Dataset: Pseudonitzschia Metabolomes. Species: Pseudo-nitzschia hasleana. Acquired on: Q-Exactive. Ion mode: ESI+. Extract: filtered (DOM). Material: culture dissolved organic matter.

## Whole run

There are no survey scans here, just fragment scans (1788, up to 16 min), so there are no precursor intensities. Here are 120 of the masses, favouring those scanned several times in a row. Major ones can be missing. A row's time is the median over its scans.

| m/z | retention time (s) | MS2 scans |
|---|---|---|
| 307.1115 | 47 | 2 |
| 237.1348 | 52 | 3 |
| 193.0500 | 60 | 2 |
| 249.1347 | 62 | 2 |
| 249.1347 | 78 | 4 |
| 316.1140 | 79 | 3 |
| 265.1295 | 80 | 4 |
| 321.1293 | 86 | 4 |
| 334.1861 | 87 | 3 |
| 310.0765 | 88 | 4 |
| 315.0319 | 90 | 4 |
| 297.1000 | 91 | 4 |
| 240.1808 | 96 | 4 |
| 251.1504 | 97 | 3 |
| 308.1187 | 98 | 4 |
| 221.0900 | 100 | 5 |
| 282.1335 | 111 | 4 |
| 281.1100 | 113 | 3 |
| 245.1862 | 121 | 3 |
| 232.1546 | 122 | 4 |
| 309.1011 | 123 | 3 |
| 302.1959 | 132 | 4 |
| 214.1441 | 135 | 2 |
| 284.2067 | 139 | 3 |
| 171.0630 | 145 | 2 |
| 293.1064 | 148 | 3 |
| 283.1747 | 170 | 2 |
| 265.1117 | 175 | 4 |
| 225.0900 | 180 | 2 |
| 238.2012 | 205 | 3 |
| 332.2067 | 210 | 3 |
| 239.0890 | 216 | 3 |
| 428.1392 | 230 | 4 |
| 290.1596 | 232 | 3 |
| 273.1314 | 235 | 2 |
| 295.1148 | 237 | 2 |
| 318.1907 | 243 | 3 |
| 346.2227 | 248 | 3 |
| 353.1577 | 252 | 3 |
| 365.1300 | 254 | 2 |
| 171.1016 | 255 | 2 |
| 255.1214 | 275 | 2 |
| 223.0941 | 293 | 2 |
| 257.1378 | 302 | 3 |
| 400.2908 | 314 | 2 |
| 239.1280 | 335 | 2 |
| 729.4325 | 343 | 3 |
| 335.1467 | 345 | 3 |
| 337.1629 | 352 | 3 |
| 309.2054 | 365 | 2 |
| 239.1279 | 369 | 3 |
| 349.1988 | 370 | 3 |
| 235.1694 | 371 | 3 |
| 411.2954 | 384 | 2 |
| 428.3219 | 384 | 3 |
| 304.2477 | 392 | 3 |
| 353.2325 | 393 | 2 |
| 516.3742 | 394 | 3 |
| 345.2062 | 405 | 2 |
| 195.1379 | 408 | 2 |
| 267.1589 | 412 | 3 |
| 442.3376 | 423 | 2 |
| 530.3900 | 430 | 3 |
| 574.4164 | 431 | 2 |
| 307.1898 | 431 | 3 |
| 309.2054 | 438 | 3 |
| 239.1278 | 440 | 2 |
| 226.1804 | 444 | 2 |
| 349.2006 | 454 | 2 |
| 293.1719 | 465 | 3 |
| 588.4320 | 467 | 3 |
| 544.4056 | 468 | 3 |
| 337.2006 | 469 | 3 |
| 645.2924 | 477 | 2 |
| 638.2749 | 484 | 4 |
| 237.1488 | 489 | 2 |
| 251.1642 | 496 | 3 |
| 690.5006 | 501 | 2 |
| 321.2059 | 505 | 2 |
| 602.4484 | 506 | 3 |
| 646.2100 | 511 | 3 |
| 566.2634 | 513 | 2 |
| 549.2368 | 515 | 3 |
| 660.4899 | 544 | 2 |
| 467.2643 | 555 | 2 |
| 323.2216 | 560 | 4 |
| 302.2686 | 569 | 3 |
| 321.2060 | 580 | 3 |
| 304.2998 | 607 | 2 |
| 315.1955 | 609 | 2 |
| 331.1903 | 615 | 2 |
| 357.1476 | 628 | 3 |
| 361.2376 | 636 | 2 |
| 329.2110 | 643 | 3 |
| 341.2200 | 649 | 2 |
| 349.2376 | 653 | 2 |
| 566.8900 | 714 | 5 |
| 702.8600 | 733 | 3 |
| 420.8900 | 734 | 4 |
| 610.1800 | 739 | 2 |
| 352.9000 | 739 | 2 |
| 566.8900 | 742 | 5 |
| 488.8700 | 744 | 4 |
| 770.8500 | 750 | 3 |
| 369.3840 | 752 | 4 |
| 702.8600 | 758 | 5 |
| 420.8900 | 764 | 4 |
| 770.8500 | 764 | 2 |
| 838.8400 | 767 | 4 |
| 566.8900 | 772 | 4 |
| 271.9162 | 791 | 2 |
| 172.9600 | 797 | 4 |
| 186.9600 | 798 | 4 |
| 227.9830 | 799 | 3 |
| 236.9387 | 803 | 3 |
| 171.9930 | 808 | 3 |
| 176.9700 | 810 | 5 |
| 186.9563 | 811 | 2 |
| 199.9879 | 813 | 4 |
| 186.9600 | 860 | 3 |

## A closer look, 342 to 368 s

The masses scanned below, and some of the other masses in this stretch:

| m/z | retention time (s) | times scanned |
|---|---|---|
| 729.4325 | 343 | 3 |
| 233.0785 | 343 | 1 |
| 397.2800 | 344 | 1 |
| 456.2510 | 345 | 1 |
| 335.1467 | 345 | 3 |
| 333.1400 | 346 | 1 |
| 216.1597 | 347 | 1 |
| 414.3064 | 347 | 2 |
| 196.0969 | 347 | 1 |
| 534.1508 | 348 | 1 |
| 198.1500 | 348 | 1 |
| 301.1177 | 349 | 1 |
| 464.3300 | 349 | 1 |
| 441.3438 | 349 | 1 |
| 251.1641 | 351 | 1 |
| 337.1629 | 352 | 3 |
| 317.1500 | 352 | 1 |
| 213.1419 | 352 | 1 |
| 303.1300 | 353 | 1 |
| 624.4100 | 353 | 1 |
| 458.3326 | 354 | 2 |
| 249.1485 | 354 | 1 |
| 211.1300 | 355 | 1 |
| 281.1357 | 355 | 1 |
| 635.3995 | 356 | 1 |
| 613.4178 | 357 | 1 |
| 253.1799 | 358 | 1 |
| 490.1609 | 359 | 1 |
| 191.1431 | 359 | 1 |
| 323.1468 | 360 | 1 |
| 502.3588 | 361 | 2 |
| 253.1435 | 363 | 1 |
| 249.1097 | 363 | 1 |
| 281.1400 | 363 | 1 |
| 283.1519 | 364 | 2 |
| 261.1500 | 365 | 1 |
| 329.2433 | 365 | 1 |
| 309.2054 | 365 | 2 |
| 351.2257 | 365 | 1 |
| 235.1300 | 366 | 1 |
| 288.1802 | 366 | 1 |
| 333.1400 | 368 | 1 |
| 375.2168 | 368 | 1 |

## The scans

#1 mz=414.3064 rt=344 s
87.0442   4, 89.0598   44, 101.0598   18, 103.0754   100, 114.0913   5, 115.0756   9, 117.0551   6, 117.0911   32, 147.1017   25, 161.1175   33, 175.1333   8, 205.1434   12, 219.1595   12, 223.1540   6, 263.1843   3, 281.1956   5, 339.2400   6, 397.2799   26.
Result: Ion C19H44NO8+, likely [M+NH4]+ of C19H40O8; structure open. Confidence 0.93. Class: Organooxygen compounds.
Assigned peaks: 87.0442: C4H7O2+ | 89.0598: C4H9O2+ | 101.0598: C5H9O2+ | 103.0754: C5H11O2+ | 115.0756: C6H11O2+ | 117.0551: C5H9O3+ | 117.0911: C6H13O2+ | 147.1017: C7H15O3+ | 161.1175: C8H17O3+ | 175.1333: C9H19O3+ | 205.1434: C10H21O4+ | 219.1595: C11H23O4+ | 223.1540: C10H23O5+ (C9H21NO3 lost) | 281.1956: C13H29O6+ (C6H15NO2 lost) | 397.2799: C19H41O8+ (NH3 lost)

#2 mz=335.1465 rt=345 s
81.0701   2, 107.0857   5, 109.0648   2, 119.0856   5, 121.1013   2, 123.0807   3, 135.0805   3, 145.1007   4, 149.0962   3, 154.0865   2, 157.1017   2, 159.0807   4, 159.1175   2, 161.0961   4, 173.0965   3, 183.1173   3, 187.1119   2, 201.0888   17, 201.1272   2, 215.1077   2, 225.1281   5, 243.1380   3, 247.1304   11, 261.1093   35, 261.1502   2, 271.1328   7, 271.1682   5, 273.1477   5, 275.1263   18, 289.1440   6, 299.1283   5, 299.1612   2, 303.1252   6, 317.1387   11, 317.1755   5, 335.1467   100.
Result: Ion formula C16H24NaO6+; adduct and structure open. Confidence 0.93.
Assigned peaks: 81.0701: C6H9+ | 107.0857: C8H11+ | 109.0648: C7H9O+ | 119.0856: C9H11+ | 121.1013: C9H13+ | 123.0807: C8H11O+ | 135.0805: C9H11O+ | 145.1007: C11H13+ (C5H11NaO6 lost) | 149.0962: C10H13O+ (C6H11NaO5 lost) | 157.1017: C12H13+ | 159.0807: C11H11O+ | 159.1175: C12H15+ (C4H9NaO6 lost) | 161.0961: C11H13O+ (C5H11NaO5 lost) | 173.0965: C12H13O+ | 183.1173: C14H15+ | 187.1119: C13H15O+ | 201.0888: C11H14NaO2+ (C5H10O4 lost) | 201.1272: C14H17O+ | 215.1077: C14H15O2+ | 243.1380: C16H19O2+ | 247.1304: C13H20NaO3+ (C3H4O3 lost) | 261.1093: C13H18NaO4+ (C3H6O2 lost) | 273.1477: C15H22NaO3+ (CH2O3 lost) | 275.1263: C14H20NaO4+ (C2H4O2 lost) | 335.1467: C16H24NaO6+ precursor

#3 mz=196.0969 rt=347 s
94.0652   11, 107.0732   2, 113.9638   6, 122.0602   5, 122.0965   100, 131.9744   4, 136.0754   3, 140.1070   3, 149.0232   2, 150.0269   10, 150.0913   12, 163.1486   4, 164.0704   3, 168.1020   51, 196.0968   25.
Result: Ion C10H14NO3+, likely [M+H]+ of C10H13NO3; structure open. Confidence 0.87.
Assigned peaks: 94.0652: C6H8N+ (C4H6O3 lost) | 122.0602: C7H8NO+ (C3H6O2 lost) | 122.0965: C8H12N+ (C2H2O3 lost) | 150.0913: C9H12NO+ (CH2O2 lost) | 168.1020: C9H14NO2+ (CO lost) | 196.0968: C10H14NO3+ precursor

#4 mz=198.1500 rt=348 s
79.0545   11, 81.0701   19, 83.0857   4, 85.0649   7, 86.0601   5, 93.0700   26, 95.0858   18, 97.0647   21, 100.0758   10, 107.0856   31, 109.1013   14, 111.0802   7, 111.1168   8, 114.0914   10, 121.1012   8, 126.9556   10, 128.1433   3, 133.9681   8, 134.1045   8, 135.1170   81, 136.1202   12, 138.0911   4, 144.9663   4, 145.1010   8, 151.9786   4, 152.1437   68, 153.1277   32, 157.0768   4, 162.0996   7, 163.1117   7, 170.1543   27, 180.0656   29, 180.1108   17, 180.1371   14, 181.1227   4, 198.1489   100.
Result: Ion formula C11H20NO2+; adduct and structure open. Confidence 1.00.
Assigned peaks: 79.0545: C6H7+ (C5H13NO2 lost) | 81.0701: C6H9+ (C5H11NO2 lost) | 83.0857: C6H11+ (C5H9NO2 lost) | 85.0649: C5H9O+ (C6H11NO lost) | 86.0601: C4H8NO+ (C7H12O lost) | 93.0700: C7H9+ (C4H11NO2 lost) | 95.0858: C7H11+ (C4H9NO2 lost) | 97.0647: C6H9O+ (C5H11NO lost) | 100.0758: C5H10NO+ (C6H10O lost) | 107.0856: C8H11+ (C3H9NO2 lost) | 109.1013: C8H13+ (C3H7NO2 lost) | 111.0802: C7H11O+ (C4H9NO lost) | 111.1168: C8H15+ (C3H5NO2 lost) | 114.0914: C6H12NO+ (C5H8O lost) | 121.1012: C9H13+ (C2H7NO2 lost) | 128.1433: C8H18N+ (C3H2O2 lost) | 135.1170: C10H15+ (CH5NO2 lost) | 138.0911: C8H12NO+ (C3H8O lost) | 145.1010: C11H13+ (2 H2O + NH3 lost) | 152.1437: C10H18N+ (CH2O2 lost) | 153.1277: C10H17O+ (CH3NO lost) | 163.1117: C11H15O+ (H2O + NH3 lost) | 170.1543: C10H20NO+ (CO lost) | 181.1227: C11H17O2+ (NH3 lost) | 198.1489: C11H20NO2+ precursor
Possible structures for C11H19NO2 [M+H]+ (probability): azacyclododecane-2,12-dione, O=C1CCCCCCCCCC(=O)N1 0.11 | something else 0.89

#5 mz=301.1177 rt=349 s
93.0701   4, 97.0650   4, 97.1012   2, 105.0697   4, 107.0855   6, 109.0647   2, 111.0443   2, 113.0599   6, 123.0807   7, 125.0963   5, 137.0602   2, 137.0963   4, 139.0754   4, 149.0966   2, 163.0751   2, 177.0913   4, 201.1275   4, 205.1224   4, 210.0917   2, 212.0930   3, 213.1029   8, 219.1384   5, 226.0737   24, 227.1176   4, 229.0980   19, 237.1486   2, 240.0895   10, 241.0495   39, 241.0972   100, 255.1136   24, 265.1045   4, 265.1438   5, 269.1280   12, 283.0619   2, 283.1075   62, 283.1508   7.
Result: Ion C16H17N2O4+, likely [M+H]+ of C16H16N2O4; structure open. Confidence 0.84.
Assigned peaks: 93.0701: C7H9+ | 97.0650: C6H9O+ | 107.0855: C8H11+ (C8H6N2O4 lost) | 113.0599: C6H9O2+ (C10H8N2O2 lost) | 123.0807: C8H11O+ (C8H6N2O3 lost) | 125.0963: C8H13O+ (C8H4N2O3 lost) | 213.1029: C13H13N2O+ (C3H4O3 lost) | 226.0737: C13H10N2O2+• | 227.1176: C14H15N2O+ (C2H2O3 lost) | 229.0980: C13H13N2O2+ (C3H4O2 lost) | 241.0495: C14H9O4+ (C2H8N2 lost) | 241.0972: C14H13N2O2+ (C2H4O2 lost) | 255.1136: C15H15N2O2+ (CH2O2 lost) | 283.1075: C16H15N2O3+ (H2O lost)
Possible structures for C16H16N2O4 [M+H]+ (probability): COc1cccc2c1[nH]c1c(CCC(=O)O)ncc(OC)c12 (in silico) 0.10 | C=CC1=C(C)C(=CC2=NC(=O)C(CCC(=O)O)=C2C)NC1=O 0.06 | something else 0.84

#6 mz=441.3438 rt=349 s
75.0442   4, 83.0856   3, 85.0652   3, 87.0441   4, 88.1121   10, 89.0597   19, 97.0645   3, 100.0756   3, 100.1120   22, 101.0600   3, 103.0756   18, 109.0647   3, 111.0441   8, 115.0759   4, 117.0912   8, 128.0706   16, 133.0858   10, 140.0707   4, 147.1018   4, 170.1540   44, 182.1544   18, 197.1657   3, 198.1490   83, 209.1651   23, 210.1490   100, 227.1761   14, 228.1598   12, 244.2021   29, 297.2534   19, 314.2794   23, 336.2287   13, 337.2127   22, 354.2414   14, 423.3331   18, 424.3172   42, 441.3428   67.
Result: Ion C23H45N4O4+, likely [M+H]+ of C23H44N4O4; structure open. Confidence 0.97.
Assigned peaks: 75.0442: C3H7O2+ | 88.1121: C5H14N+ | 100.1120: C6H14N+ | 103.0756: C5H11O2+ | 111.0441: C6H7O2+ | 117.0912: C6H13O2+ | 128.0706: C6H10NO2+ | 140.0707: C7H10NO2+ | 147.1018: C7H15O3+ | 170.1540: C10H20NO+ | 182.1544: C11H20NO+ | 198.1490: C11H20NO2+ | 209.1651: C12H21N2O+ | 210.1490: C12H20NO2+ | 227.1761: C12H23N2O2+ | 228.1598: C12H22NO3+ | 244.2021: C12H26N3O2+ (C11H19NO2 lost) | 297.2534: C17H33N2O2+ (C6H12N2O2 lost) | 314.2794: C17H36N3O2+ (C6H9NO2 lost) | 336.2287: C20H32O4+• | 423.3331: C23H43N4O3+ (H2O lost) | 424.3172: C23H42N3O4+ (NH3 lost) | 441.3428: C23H45N4O4+ precursor

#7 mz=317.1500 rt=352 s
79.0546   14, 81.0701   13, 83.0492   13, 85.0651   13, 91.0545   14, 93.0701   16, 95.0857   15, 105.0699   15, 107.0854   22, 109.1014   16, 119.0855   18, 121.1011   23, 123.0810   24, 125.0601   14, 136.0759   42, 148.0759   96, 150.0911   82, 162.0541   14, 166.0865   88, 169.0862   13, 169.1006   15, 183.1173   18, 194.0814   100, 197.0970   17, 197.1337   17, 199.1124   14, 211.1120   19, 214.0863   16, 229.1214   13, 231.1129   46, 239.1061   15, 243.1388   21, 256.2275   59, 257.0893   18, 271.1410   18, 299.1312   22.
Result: Tentative composition C17H21N2O4+. Confidence 0.65.
Assigned peaks: 79.0546: C6H7+ | 81.0701: C6H9+ | 83.0492: C5H7O+ | 85.0651: C5H9O+ | 91.0545: C7H7+ | 93.0701: C7H9+ | 95.0857: C7H11+ | 105.0699: C8H9+ | 107.0854: C8H11+ | 109.1014: C8H13+ | 119.0855: C9H11+ (C8H10N2O4 lost) | 121.1011: C9H13+ (C8H8N2O4 lost) | 123.0810: C8H11O+ (C9H10N2O3 lost) | 125.0601: C7H9O2+ (C10H12N2O2 lost) | 136.0759: C8H10NO+ (C9H11NO3 lost) | 148.0759: C9H10NO+ (C8H11NO3 lost) | 150.0911: C9H12NO+ (C8H9NO3 lost) | 166.0865: C9H12NO2+ (C8H9NO2 lost) | 169.0862: C9H13O3+ (C8H8N2O lost) | 169.1006: C13H13+ (C4H8N2O4 lost) | 183.1173: C14H15+ (C3H6N2O4 lost) | 194.0814: C10H12NO3+ (C7H9NO lost) | 197.0970: C14H13O+ (C3H8N2O3 lost) | 197.1337: C15H17+ (C2H4N2O4 lost) | 199.1124: C14H15O+ (C3H6N2O3 lost) | 211.1120: C15H15O+ (C2H6N2O3 lost) | 214.0863: C13H12NO2+ (C4H9NO2 lost) | 231.1129: C13H15N2O2+ (C4H6O2 lost) | 239.1061: C16H15O2+ (CH6N2O2 lost) | 243.1388: C16H19O2+ (CH2N2O2 lost)

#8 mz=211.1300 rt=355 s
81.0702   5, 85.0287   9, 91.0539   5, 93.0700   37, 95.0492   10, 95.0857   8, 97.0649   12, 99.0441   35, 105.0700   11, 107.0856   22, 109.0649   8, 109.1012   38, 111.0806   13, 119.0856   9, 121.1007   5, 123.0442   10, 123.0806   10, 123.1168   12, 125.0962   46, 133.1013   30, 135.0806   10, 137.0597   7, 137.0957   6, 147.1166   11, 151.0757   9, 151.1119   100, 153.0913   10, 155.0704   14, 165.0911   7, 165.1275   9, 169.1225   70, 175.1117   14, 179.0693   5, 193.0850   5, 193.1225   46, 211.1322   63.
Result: Ion formula C12H19O3+; adduct and structure open. Confidence 0.92.
Assigned peaks: 81.0702: C6H9+ (C6H10O3 lost) | 85.0287: C4H5O2+ (C8H14O lost) | 91.0539: C7H7+ (C5H12O3 lost) | 93.0700: C7H9+ (C5H10O3 lost) | 95.0492: C6H7O+ (C6H12O2 lost) | 95.0857: C7H11+ (C5H8O3 lost) | 97.0649: C6H9O+ (C6H10O2 lost) | 99.0441: C5H7O2+ (C7H12O lost) | 105.0700: C8H9+ (C4H10O3 lost) | 107.0856: C8H11+ (C4H8O3 lost) | 109.0649: C7H9O+ (C5H10O2 lost) | 109.1012: C8H13+ (C4H6O3 lost) | 111.0806: C7H11O+ (C5H8O2 lost) | 119.0856: C9H11+ (C3H8O3 lost) | 121.1007: C9H13+ (C3H6O3 lost) | 123.0442: C7H7O2+ (C5H12O lost) | 123.0806: C8H11O+ (C4H8O2 lost) | 123.1168: C9H15+ (C3H4O3 lost) | 125.0962: C8H13O+ (C4H6O2 lost) | 133.1013: C10H13+ (C2H6O3 lost) | 135.0806: C9H11O+ (C3H8O2 lost) | 137.0597: C8H9O2+ (C4H10O lost) | 137.0957: C9H13O+ (C3H6O2 lost) | 147.1166: C11H15+ (CH2O2 + H2O lost) | 151.0757: C9H11O2+ (C3H8O lost) | 151.1119: C10H15O+ (C2H4O2 lost) | 153.0913: C9H13O2+ (C3H6O lost) | 155.0704: C8H11O3+ (C4H8 lost) | 165.0911: C10H13O2+ (C2H6O lost) | 165.1275: C11H17O+ (CH2O2 lost) | 169.1225: C10H17O2+ (C2H2O lost) | 175.1117: C12H15O+ (2 H2O lost) | 193.1225: C12H17O2+ (H2O lost) | 211.1322: C12H19O3+ precursor

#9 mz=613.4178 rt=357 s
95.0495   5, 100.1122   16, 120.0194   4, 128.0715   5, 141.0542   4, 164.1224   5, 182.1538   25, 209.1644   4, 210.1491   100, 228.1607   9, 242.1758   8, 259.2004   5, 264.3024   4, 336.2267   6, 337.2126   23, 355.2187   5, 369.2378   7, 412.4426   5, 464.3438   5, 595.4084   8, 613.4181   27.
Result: Ion C31H57N4O8+, likely [M+H]+ of C31H56N4O8; structure open. Confidence 0.88.
Assigned peaks: 95.0495: C6H7O+ | 100.1122: C6H14N+ | 128.0715: C6H10NO2+ | 141.0542: C7H9O3+ | 182.1538: C11H20NO+ | 209.1644: C12H21N2O+ | 210.1491: C12H20NO2+ | 228.1607: C12H22NO3+ | 242.1758: C13H24NO3+ | 337.2126: C18H29N2O4+ | 355.2187: C13H31N4O7+ | 369.2378: C19H33N2O5+ | 595.4084: C31H55N4O7+ (H2O lost) | 613.4181: C31H57N4O8+ precursor

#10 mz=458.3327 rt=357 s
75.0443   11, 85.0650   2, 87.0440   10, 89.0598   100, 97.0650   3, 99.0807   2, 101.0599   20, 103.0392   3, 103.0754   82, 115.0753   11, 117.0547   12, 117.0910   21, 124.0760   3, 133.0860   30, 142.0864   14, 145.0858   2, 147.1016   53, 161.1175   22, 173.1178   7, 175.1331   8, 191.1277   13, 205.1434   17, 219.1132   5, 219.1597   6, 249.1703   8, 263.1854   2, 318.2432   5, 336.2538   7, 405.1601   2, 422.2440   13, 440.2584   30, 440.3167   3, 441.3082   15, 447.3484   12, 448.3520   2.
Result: Ion C21H48NO9+, likely [M+NH4]+ of C21H44O9; structure open. Confidence 0.91.
Assigned peaks: 75.0443: C3H7O2+ | 87.0440: C4H7O2+ | 89.0598: C4H9O2+ | 101.0599: C5H9O2+ | 103.0754: C5H11O2+ | 115.0753: C6H11O2+ | 117.0547: C5H9O3+ | 117.0910: C6H13O2+ | 133.0860: C6H13O3+ | 147.1016: C7H15O3+ | 161.1175: C8H17O3+ | 173.1178: C9H17O3+ | 175.1331: C9H19O3+ | 191.1277: C9H19O4+ | 205.1434: C10H21O4+ | 219.1597: C11H23O4+ | 249.1703: C12H25O5+ | 441.3082: C21H45O9+ (NH3 lost)

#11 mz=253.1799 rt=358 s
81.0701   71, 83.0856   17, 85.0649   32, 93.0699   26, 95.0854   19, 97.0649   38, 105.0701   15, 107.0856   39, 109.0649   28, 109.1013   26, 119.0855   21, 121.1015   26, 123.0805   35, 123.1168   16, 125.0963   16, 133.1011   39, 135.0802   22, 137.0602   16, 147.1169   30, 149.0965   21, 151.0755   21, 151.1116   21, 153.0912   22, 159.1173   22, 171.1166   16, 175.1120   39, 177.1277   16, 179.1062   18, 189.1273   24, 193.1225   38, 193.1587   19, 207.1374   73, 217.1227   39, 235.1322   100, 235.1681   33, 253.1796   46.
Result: Ion C15H25O3+, likely [M+H]+ of C15H24O3; structure open. Confidence 0.79.
Assigned peaks: 81.0701: C6H9+ (C9H16O3 lost) | 83.0856: C6H11+ (C9H14O3 lost) | 85.0649: C5H9O+ (C10H16O2 lost) | 93.0699: C7H9+ (C8H16O3 lost) | 95.0854: C7H11+ (C8H14O3 lost) | 97.0649: C6H9O+ (C9H16O2 lost) | 105.0701: C8H9+ (C7H16O3 lost) | 107.0856: C8H11+ (C7H14O3 lost) | 109.0649: C7H9O+ (C8H16O2 lost) | 109.1013: C8H13+ (C7H12O3 lost) | 119.0855: C9H11+ (C6H14O3 lost) | 121.1015: C9H13+ (C6H12O3 lost) | 123.0805: C8H11O+ (C7H14O2 lost) | 123.1168: C9H15+ (C6H10O3 lost) | 125.0963: C8H13O+ (C7H12O2 lost) | 133.1011: C10H13+ (C5H12O3 lost) | 135.0802: C9H11O+ (C6H14O2 lost) | 137.0602: C8H9O2+ (C7H16O lost) | 147.1169: C11H15+ (C4H10O3 lost) | 149.0965: C10H13O+ (C5H12O2 lost) | 151.0755: C9H11O2+ (C6H14O lost) | 151.1116: C10H15O+ (C5H10O2 lost) | 153.0912: C9H13O2+ (C6H12O lost) | 159.1173: C12H15+ | 171.1166: C13H15+ | 175.1120: C12H15O+ | 177.1277: C12H17O+ (C3H8O2 lost) | 179.1062: C11H15O2+ (C4H10O lost) | 189.1273: C13H17O+ | 193.1225: C12H17O2+ (C3H8O lost) | 193.1587: C13H21O+ (C2H4O2 lost) | 207.1374: C13H19O2+ (C2H6O lost) | 253.1796: C15H25O3+ precursor

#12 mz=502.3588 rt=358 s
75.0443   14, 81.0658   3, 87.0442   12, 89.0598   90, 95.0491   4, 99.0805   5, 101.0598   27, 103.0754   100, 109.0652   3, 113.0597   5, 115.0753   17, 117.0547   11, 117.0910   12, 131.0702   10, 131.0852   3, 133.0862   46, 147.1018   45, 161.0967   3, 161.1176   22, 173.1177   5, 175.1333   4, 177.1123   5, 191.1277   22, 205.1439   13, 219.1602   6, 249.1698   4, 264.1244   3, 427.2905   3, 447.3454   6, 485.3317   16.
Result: Ion C23H52NO10+, likely [M+NH4]+ of C23H48O10; structure open. Confidence 0.98.
Assigned peaks: 75.0443: C3H7O2+ | 87.0442: C4H7O2+ | 89.0598: C4H9O2+ | 99.0805: C6H11O+ | 101.0598: C5H9O2+ | 103.0754: C5H11O2+ | 113.0597: C6H9O2+ | 115.0753: C6H11O2+ | 117.0547: C5H9O3+ | 117.0910: C6H13O2+ | 131.0702: C6H11O3+ | 133.0862: C6H13O3+ | 147.1018: C7H15O3+ | 161.1176: C8H17O3+ | 173.1177: C9H17O3+ | 177.1123: C8H17O4+ | 191.1277: C9H19O4+ | 205.1439: C10H21O4+ | 219.1602: C11H23O4+ | 249.1698: C12H25O5+ | 485.3317: C23H49O10+ (NH3 lost)

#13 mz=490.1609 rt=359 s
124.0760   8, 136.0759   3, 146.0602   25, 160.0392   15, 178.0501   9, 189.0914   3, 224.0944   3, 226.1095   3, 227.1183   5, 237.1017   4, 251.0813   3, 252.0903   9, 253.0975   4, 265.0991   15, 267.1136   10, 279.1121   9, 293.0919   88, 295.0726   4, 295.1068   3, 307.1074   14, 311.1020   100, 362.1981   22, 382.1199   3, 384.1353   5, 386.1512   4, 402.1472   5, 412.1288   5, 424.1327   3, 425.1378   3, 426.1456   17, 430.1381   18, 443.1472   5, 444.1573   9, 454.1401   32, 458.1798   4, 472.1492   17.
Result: Ion C26H24N3O7+, likely [M+H]+ of C26H23N3O7; structure open. Confidence 0.96.
Assigned peaks: 124.0760: C7H10NO+ | 146.0602: C9H8NO+ | 160.0392: C9H6NO2+ | 178.0501: C9H8NO3+ | 227.1183: C14H15N2O+ | 253.0975: C15H13N2O2+ | 267.1136: C16H15N2O2+ | 279.1121: C17H15N2O2+ | 293.0919: C17H13N2O3+ (C9H11NO4 lost) | 307.1074: C18H15N2O3+ (C8H9NO4 lost) | 311.1020: C17H15N2O4+ (C9H9NO3 lost) | 384.1353: C23H18N3O3+ (C3H6O4 lost) | 386.1512: C23H20N3O3+ (C3H4O4 lost) | 412.1288: C24H18N3O4+ (C2H6O3 lost) | 426.1456: C25H20N3O4+ (CH2O2 + H2O lost) | 444.1573: C25H22N3O5+ (CH2O2 lost) | 454.1401: C26H20N3O5+ (2 H2O lost) | 472.1492: C26H22N3O6+ (H2O lost)

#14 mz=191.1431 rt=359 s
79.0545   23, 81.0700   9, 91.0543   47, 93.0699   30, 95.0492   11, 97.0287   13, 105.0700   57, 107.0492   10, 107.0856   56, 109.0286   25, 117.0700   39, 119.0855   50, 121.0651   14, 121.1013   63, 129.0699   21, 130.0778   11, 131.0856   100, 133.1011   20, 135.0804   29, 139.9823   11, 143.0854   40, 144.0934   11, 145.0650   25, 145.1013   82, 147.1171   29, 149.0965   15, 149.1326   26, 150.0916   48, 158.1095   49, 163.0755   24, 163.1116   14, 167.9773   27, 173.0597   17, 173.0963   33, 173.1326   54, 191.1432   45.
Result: Ion formula C13H19O+; adduct and structure open. Confidence 1.00.
Assigned peaks: 79.0545: C6H7+ (C7H12O lost) | 81.0700: C6H9+ (C7H10O lost) | 91.0543: C7H7+ (C6H12O lost) | 93.0699: C7H9+ (C6H10O lost) | 95.0492: C6H7O+ (C7H12 lost) | 105.0700: C8H9+ (C5H10O lost) | 107.0492: C7H7O+ (C6H12 lost) | 107.0856: C8H11+ (C5H8O lost) | 117.0700: C9H9+ (C4H10O lost) | 119.0855: C9H11+ (C4H8O lost) | 121.0651: C8H9O+ (C5H10 lost) | 121.1013: C9H13+ (C4H6O lost) | 129.0699: C10H9+ | 130.0778: C10H10+• | 131.0856: C10H11+ (C3H8O lost) | 133.1011: C10H13+ (C3H6O lost) | 135.0804: C9H11O+ (C4H8 lost) | 143.0854: C11H11+ | 144.0934: C11H12+• | 145.1013: C11H13+ (C2H6O lost) | 147.1171: C11H15+ (C2H4O lost) | 149.0965: C10H13O+ (C3H6 lost) | 149.1326: C11H17+ (C2H2O lost) | 158.1095: C12H14+• | 163.1116: C11H15O+ (C2H4 lost) | 173.1326: C13H17+ (H2O lost) | 191.1432: C13H19O+ precursor

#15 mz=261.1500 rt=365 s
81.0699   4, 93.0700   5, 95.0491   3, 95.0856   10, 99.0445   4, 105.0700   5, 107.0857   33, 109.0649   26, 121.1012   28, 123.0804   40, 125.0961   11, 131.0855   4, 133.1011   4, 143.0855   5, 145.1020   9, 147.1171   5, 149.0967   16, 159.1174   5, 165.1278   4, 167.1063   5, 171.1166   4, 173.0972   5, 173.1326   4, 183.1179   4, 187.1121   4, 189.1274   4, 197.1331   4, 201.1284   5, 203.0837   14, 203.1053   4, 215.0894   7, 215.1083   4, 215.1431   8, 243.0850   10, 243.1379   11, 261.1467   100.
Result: Losses from the precursor: C2H4O2 to 201.1284, CH2O2 + H2O to 197.1331. Low-mass fragments fit 173.1326 C13H17+, 171.1166 C13H15+, 165.1278 C11H17O+, 159.1174 C12H15+, 149.0967 C10H13O+, 147.1171 C11H15+, 145.1020 C11H13+, 143.0855 C11H11+, 133.1011 C10H13+, 131.0855 C10H11+, 125.0961 C8H13O+, 123.0804 C8H11O+, 121.1012 C9H13+, 109.0649 C7H9O+, 107.0857 C8H11+, 105.0700 C8H9+, 99.0445 C5H7O2+, 95.0856 C7H11+, 95.0491 C6H7O+, 93.0700 C7H9+, 81.0699 C6H9+. Formula: undetermined. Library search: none. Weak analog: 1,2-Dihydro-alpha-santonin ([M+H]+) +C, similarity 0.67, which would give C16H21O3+.

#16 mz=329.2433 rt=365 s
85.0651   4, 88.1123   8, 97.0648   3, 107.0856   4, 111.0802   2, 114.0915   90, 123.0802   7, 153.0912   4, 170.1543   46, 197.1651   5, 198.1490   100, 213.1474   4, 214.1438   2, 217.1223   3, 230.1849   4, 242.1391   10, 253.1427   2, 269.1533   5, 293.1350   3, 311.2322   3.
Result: Ion C17H33N2O4+, likely [M+H]+ of C17H32N2O4; structure open. Confidence 0.97.
Assigned peaks: 85.0651: C5H9O+ | 88.1123: C5H14N+ | 114.0915: C6H12NO+ | 123.0802: C8H11O+ | 153.0912: C9H13O2+ (C8H20N2O2 lost) | 170.1543: C10H20NO+ (C7H13NO3 lost) | 197.1651: C11H21N2O+ (C6H12O3 lost) | 198.1490: C11H20NO2+ (C6H13NO2 lost) | 242.1391: C12H20NO4+ (C5H13N lost)
Possible structures for C17H32N2O4 [M+H]+ (probability): CCCCCNC(=O)CCCCC(=O)NCCCCCC(=O)O (in silico) 0.21 | something else 0.79

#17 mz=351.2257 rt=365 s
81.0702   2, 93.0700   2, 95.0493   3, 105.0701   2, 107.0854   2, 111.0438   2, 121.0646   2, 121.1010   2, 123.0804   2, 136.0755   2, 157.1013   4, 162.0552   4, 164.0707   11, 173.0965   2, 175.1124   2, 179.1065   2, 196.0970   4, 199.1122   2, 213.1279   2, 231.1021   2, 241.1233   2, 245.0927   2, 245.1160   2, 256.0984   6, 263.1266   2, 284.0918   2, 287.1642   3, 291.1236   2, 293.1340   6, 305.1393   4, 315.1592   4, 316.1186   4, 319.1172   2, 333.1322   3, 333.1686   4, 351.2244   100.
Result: Comes out with scan 16, and the two masses fit one molecule, C17H32N2O4, as [M+H]+ there and [M+Na]+ here. So this ion is probably C17H32N2NaO4+.
Assigned peaks: 81.0702: C6H9+ | 93.0700: C7H9+ | 95.0493: C6H7O+ | 105.0701: C8H9+ | 107.0854: C8H11+ | 111.0438: C6H7O2+ | 121.0646: C8H9O+ | 121.1010: C9H13+ | 123.0804: C8H11O+ | 136.0755: C8H10NO+ | 157.1013: C12H13+ | 162.0552: C9H8NO2+ | 164.0707: C9H10NO2+ | 173.0965: C12H13O+ | 175.1124: C12H15O+ | 179.1065: C11H15O2+ | 196.0970: C10H14NO3+ | 199.1122: C14H15O+ | 213.1279: C15H17O+ | 263.1266: C13H20NaO4+ (C4H12N2 lost) | 351.2244: C17H32N2NaO4+ precursor

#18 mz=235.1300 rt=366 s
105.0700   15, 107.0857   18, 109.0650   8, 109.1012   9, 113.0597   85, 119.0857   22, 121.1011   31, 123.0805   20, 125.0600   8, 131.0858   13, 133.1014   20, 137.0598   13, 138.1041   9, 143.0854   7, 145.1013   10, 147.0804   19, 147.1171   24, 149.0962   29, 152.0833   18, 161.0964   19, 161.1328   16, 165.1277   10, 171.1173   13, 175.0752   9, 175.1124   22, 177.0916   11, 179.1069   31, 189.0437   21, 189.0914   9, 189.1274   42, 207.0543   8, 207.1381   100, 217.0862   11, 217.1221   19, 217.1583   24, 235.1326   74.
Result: Ion formula C14H19O3+; adduct and structure open. Confidence 0.92.
Assigned peaks: 105.0700: C8H9+ (C6H10O3 lost) | 107.0857: C8H11+ (C6H8O3 lost) | 109.0650: C7H9O+ (C7H10O2 lost) | 109.1012: C8H13+ (C6H6O3 lost) | 113.0597: C6H9O2+ (C8H10O lost) | 119.0857: C9H11+ (C5H8O3 lost) | 121.1011: C9H13+ (C5H6O3 lost) | 123.0805: C8H11O+ (C6H8O2 lost) | 125.0600: C7H9O2+ (C7H10O lost) | 131.0858: C10H11+ (C4H8O3 lost) | 133.1014: C10H13+ (C4H6O3 lost) | 137.0598: C8H9O2+ (C6H10O lost) | 143.0854: C11H11+ (C3H8O3 lost) | 145.1013: C11H13+ (C3H6O3 lost) | 147.0804: C10H11O+ (C4H8O2 lost) | 147.1171: C11H15+ (C3H4O3 lost) | 149.0962: C10H13O+ (C4H6O2 lost) | 152.0833: C9H12O2+• | 161.0964: C11H13O+ (C3H6O2 lost) | 161.1328: C12H17+ (C2H2O3 lost) | 165.1277: C11H17O+ (C3H2O2 lost) | 171.1173: C13H15+ (CH2O2 + H2O lost) | 175.0752: C11H11O2+ (C3H8O lost) | 175.1124: C12H15O+ (C2H4O2 lost) | 177.0916: C11H13O2+ (C3H6O lost) | 179.1069: C11H15O2+ (C3H4O lost) | 189.0914: C12H13O2+ (C2H6O lost) | 189.1274: C13H17O+ (CH2O2 lost) | 207.1381: C13H19O2+ (CO lost) | 217.1221: C14H17O2+ (H2O lost) | 235.1326: C14H19O3+ precursor

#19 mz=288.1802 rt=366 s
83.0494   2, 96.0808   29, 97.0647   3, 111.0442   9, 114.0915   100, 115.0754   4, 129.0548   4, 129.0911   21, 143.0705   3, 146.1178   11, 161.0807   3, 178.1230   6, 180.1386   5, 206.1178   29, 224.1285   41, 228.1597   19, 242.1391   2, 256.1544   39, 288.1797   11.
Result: Ion C14H26NO5+, likely [M+H]+ of C14H25NO5; structure open. Confidence 1.00. Class: Fatty Acyls.
Assigned peaks: 96.0808: C6H10N+ (C8H16O5 lost) | 111.0442: C6H7O2+ (C8H19NO3 lost) | 114.0915: C6H12NO+ (C8H14O4 lost) | 115.0754: C6H11O2+ (C8H15NO3 lost) | 129.0911: C7H13O2+ (C7H13NO3 lost) | 146.1178: C7H16NO2+ (C7H10O3 lost) | 178.1230: C11H16NO+ | 180.1386: C11H18NO+ (C3H8O4 lost) | 206.1178: C12H16NO2+ | 224.1285: C12H18NO3+ | 228.1597: C12H22NO3+ (C2H4O2 lost) | 256.1544: C13H22NO4+ (CH4O lost) | 288.1797: C14H26NO5+ precursor
Possible structures for C14H25NO5 [M+H]+ (probability): COC(=O)CCCCCNC(=O)CCCCCC(=O)O (in silico) 0.10 | COC(=O)CCCCCNC(=O)CCCCC(=O)OC (in silico) 0.05 | something else 0.85

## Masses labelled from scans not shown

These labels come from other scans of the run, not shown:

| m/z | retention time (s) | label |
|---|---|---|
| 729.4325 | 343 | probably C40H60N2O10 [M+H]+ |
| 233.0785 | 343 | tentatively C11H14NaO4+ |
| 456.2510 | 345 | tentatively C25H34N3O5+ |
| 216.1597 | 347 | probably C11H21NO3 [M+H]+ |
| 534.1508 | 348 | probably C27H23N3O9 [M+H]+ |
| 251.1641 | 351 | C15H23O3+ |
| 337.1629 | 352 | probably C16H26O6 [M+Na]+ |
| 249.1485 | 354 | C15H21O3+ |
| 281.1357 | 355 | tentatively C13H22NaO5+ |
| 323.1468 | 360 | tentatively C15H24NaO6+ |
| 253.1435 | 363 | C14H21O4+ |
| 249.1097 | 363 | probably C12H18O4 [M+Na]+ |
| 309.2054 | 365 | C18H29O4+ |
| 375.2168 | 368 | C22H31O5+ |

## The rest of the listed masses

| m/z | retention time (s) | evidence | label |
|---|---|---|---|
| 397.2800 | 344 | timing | probably [M+H]+ of the molecule that gives 414.3064 (C19H40O8) |
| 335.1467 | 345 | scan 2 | C16H24NaO6+ |
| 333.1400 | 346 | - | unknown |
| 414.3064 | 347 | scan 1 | probably C19H40O8 [M+NH4]+ |
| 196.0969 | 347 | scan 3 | probably C10H13NO3 [M+H]+ |
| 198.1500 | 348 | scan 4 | C11H20NO2+ |
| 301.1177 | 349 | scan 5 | probably C16H16N2O4 [M+H]+ |
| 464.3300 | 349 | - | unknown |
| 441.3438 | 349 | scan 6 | probably C23H44N4O4 [M+H]+ |
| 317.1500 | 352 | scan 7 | tentatively C17H21N2O4+ |
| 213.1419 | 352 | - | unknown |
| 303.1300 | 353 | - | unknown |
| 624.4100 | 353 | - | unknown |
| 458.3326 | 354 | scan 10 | probably C21H44O9 [M+NH4]+ |
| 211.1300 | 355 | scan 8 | C12H19O3+ |
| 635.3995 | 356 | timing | probably [M+Na]+ of the molecule that gives 613.4178 (C31H56N4O8) |
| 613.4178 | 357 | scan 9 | probably C31H56N4O8 [M+H]+ |
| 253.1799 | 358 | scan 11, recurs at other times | probably C15H24O3 [M+H]+ (perhaps background, or a peak's tail) |
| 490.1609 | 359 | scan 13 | probably C26H23N3O7 [M+H]+ |
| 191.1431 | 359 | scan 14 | C13H19O+ |
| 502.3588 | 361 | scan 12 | probably C23H48O10 [M+NH4]+ |
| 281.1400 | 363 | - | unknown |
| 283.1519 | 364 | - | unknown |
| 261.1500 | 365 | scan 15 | unknown |
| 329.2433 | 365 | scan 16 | probably C17H32N2O4 [M+H]+ |
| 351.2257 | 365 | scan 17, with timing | probably [M+Na]+ of the molecule that gives 329.2433 (C17H32N2O4) |
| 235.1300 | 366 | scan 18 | C14H19O3+ |
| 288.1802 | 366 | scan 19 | probably C14H25NO5 [M+H]+ |
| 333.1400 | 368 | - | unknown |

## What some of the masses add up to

- At 347 s, 2 masses probably come from one molecule, C19H40O8: 414.3064 [M+NH4]+ and 397.2800 [M+H]+.
- At 357 s, 2 masses probably come from one molecule, C31H56N4O8: 613.4178 [M+H]+ and 635.3995 [M+Na]+.
- At 365 s, 2 masses probably come from one molecule, C17H32N2O4: 329.2433 [M+H]+ and 351.2257 [M+Na]+.